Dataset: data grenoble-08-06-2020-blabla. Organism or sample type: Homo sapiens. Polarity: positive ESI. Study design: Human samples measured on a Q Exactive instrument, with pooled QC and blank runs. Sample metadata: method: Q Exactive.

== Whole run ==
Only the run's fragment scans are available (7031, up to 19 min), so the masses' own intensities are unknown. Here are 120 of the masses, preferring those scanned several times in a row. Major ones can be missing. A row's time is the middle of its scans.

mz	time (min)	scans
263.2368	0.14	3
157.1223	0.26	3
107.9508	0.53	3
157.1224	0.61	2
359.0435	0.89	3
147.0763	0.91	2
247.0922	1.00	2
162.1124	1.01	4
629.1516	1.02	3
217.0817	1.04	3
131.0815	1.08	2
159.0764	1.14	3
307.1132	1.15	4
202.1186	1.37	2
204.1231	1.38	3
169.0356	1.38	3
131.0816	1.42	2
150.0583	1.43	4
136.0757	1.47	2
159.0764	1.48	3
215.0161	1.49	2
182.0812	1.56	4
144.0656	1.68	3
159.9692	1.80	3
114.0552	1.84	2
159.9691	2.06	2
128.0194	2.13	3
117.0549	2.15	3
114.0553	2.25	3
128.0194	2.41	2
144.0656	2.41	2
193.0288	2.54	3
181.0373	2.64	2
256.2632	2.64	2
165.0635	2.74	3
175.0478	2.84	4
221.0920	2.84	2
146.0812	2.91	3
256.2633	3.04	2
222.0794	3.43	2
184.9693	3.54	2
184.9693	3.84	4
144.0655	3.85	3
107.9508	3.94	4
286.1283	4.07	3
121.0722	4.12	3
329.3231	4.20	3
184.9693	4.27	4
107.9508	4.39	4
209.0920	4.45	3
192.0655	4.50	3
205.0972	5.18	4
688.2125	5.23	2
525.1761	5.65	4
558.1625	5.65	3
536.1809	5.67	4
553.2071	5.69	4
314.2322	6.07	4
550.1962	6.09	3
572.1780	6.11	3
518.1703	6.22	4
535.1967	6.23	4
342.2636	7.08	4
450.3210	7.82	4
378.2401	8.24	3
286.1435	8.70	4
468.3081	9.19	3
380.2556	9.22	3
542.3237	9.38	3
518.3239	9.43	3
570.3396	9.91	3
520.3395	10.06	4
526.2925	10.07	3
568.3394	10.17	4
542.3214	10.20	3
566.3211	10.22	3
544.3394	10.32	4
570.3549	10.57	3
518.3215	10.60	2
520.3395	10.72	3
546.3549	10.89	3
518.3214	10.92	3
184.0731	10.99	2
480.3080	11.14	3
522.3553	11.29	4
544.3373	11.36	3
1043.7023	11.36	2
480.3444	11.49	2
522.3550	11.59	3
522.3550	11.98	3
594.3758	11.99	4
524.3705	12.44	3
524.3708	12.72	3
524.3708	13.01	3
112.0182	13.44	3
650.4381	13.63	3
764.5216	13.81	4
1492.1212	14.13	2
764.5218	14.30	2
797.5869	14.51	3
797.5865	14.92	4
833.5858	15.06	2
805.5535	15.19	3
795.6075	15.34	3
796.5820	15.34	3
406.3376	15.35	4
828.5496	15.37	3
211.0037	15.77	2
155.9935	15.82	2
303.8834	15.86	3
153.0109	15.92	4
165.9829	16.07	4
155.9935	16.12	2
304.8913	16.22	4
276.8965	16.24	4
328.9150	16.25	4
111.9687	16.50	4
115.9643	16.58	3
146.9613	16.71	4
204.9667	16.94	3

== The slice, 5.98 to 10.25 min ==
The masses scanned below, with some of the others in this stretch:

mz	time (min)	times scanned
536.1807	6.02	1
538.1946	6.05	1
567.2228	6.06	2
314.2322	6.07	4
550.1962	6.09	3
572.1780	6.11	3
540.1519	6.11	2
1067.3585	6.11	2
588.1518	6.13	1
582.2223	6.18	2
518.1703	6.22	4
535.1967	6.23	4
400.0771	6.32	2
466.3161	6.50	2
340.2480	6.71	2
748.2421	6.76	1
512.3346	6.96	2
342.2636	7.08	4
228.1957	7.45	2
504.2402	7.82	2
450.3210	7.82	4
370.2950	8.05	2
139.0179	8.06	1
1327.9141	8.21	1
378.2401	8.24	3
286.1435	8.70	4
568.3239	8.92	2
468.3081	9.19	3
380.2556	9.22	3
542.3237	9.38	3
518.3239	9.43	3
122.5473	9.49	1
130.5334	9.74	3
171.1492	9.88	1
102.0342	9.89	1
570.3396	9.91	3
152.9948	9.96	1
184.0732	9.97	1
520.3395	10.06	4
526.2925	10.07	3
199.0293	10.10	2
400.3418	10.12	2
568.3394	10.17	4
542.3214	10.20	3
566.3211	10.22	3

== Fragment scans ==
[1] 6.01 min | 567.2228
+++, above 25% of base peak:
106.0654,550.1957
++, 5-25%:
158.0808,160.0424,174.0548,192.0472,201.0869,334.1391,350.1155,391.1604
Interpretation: Best ion formula, uncertain: C24H35N6O8S+. (p = 0.58).
Peak assignments: 391.1604 C22H23N4OS+ | 201.0869 C8H13N2O4+ | 174.0548 C10H8NO2+ | 160.0424 C6H10NO2S+ | 158.0808 C7H12NO3+ | 106.0654 C7H8N+

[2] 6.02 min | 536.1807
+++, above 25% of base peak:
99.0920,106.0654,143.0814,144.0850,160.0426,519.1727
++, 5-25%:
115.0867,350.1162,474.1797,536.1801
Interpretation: Tentatively CCN(CCNC(=O)NC(C(=O)NC1C(=O)N2C1SC(C)(C)C2C(=O)O)c1ccccc1)C(=O)C(=O)O or a related isomer (C23H29N5O8S, [M+H]+). (p = 0.55).
Peak assignments: 536.1801 precursor | 160.0426 C6H10NO2S+ | 143.0814 C6H11N2O2+ | 115.0867 C5H11N2O+ | 106.0654 C7H8N+ | 99.0920 C5H11N2+

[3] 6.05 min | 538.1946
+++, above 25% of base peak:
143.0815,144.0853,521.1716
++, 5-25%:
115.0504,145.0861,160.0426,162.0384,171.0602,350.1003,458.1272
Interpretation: Small ions: 143.0815 C6H11N2O2+, 115.0504 C4H7N2O2+. No formula scored well. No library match.

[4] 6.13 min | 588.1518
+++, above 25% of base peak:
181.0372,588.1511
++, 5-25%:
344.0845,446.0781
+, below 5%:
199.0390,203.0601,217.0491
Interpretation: C24H31KN5O8S+; most likely C24H31N5O8S as [M+K]+. No structure assigned. Another ion of the same compound would help confirm this. (p = 0.79).
Peak assignments: 588.1511 precursor | 446.0781 C18H16N5O7S+ | 181.0372 C6H10KN2O2+

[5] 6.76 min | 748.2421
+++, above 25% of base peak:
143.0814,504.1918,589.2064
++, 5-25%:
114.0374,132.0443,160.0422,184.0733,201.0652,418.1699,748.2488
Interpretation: Small ions: 143.0814 C6H11N2O2+, 132.0443 C8H6NO+. No formula scored well. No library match.

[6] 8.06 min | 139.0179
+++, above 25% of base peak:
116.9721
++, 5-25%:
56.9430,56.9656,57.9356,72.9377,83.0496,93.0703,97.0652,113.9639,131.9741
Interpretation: Likely inorganic or metal-containing ion. (p = 0.80)

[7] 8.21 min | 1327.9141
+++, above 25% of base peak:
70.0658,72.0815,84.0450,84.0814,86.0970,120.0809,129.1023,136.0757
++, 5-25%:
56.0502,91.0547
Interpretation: Small ions: 136.0757 C8H10NO+, 129.1023 C6H13N2O+, 120.0809 C8H10N+, 91.0547 C7H7+, 86.0970 C5H12N+, 84.0814 C5H10N+, 84.0450 C4H6NO+, 72.0815 C4H10N+, 70.0658 C4H8N+. Often a marker: 136.0757 (tyrosine immonium), 120.0809 (phenylalanine immonium), 91.0547 (benzyl or tropylium); isomers are possible. No formula scored well. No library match.

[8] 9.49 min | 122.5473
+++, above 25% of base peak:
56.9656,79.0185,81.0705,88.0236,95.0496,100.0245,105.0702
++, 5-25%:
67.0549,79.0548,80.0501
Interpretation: No formula scored well. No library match.

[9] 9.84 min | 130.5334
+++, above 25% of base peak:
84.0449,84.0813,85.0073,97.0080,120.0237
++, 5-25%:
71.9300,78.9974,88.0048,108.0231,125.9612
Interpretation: No formula scored well. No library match.

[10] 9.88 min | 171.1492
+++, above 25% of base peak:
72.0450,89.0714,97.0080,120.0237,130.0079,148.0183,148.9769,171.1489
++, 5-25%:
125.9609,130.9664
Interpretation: Best ion formula, uncertain: C9H19N2O+. Possibly formed in the source. Much of the strong signal is not assigned to this ion.

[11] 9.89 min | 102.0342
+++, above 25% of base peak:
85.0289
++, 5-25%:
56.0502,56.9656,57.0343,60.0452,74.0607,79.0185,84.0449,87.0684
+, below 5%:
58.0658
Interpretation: No formula scored well. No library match.

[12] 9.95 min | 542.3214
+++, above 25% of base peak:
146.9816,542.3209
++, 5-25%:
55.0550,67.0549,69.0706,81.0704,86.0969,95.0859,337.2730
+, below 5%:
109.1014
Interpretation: Likely the lipid LPC 18:2 (C26H50NO7P, [M+Na]+). (p = 0.84).
Peak assignments: 542.3209 precursor | 337.2730 C19H38NaO3+ | 146.9816 C2H5NaO4P+ | 109.1014 C8H13+ | 95.0859 C7H11+ | 86.0969 C5H12N+ | 81.0704 C6H9+ | 69.0706 C5H9+ | 67.0549 C5H7+ | 55.0550 C4H7+

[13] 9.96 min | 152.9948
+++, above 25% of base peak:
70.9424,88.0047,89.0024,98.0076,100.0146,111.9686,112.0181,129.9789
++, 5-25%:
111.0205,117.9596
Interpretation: No formula scored well. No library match.

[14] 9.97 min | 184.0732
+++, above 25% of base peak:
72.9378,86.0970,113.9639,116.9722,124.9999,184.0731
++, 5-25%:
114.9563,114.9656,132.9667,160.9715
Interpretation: Ion formula C5H15NO4P+; adduct and structure open. Possibly formed in the source. Much of the strong signal is not assigned to this ion.

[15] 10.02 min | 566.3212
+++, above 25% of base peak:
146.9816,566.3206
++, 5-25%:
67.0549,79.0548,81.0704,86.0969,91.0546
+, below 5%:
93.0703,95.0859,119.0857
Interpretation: C28H50NNaO7P+; most likely C28H50NO7P as [M+Na]+. No structure assigned. (p = 0.96).
Peak assignments: 566.3206 precursor | 146.9816 C2H5NaO4P+ | 119.0857 C9H11+ | 95.0859 C7H11+ | 93.0703 C7H9+ | 91.0546 C7H7+ | 86.0969 C5H12N+ | 81.0704 C6H9+ | 79.0548 C6H7+ | 67.0549 C5H7+

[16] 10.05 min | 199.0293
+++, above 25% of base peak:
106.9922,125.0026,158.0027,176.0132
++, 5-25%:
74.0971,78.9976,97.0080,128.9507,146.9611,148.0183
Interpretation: No formula scored well. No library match.

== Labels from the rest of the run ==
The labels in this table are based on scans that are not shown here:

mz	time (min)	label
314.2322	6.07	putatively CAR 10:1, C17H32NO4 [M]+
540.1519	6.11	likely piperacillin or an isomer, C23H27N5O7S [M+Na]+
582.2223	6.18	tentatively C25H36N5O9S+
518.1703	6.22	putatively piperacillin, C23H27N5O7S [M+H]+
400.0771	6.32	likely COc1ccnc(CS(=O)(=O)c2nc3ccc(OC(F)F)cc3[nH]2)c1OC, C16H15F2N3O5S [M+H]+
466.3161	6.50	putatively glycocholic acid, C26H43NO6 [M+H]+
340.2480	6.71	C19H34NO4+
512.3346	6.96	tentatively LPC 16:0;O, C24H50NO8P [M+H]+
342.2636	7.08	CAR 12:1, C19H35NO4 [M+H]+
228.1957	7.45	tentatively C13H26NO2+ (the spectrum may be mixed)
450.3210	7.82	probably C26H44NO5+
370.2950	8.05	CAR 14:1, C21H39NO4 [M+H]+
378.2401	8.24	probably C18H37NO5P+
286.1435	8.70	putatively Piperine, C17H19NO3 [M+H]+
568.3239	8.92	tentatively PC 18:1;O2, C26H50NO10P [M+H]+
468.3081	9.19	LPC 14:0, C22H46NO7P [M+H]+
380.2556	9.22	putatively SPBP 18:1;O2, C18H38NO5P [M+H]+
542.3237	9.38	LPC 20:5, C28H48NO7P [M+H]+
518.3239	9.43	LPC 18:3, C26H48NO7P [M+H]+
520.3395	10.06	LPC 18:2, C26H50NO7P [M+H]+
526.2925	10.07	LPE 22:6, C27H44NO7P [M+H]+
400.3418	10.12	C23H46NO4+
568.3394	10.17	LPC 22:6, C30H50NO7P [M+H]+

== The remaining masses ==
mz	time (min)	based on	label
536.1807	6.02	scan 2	tentatively CCN(CCNC(=O)NC(C(=O)NC1C(=O)N2C1SC(C)(C)C2C(=O)O)c1ccccc1)C(=O)C(=O)O or an isomer, C23H29N5O8S [M+H]+
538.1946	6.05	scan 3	unassigned
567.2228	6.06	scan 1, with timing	probably [M+NH4]+ of the molecule that gives 588.1518 (C24H31N5O8S)
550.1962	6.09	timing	probably [M+H]+ of the molecule that gives 588.1518 (C24H31N5O8S)
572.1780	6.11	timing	probably [M+Na]+ of the molecule that gives 588.1518 (C24H31N5O8S)
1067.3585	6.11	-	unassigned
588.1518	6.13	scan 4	probably C24H31N5O8S [M+K]+
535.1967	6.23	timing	probably [M+NH4]+ of the molecule that gives 518.1703 (putatively piperacillin)
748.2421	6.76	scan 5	unassigned
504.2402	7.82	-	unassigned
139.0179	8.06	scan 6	probably an inorganic or metal-containing ion
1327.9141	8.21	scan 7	unassigned
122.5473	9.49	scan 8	unassigned
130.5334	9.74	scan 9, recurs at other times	unassigned (perhaps background, or a peak's tail)
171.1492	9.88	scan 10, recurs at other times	tentatively C9H19N2O+ (the spectrum may be mixed) (perhaps background, or a peak's tail)
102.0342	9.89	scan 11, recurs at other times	unassigned (perhaps background, or a peak's tail)
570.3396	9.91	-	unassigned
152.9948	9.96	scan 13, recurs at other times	unassigned (perhaps background, or a peak's tail)
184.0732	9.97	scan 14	probably C5H15NO4P+ (the spectrum may be mixed)
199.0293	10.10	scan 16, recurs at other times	unassigned (perhaps background, or a peak's tail)
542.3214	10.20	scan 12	likely LPC 18:2, C26H50NO7P [M+Na]+
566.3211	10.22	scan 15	probably C28H50NO7P [M+Na]+

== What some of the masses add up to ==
- At 6.13 min, 4 masses probably come from one molecule, C24H31N5O8S: 588.1518 [M+K]+, 550.1962 [M+H]+, 572.1780 [M+Na]+ and 567.2228 [M+NH4]+.
- At 6.22 min, 2 masses probably come from one molecule, putatively piperacillin (C23H27N5O7S): 518.1703 [M+H]+ and 535.1967 [M+NH4]+.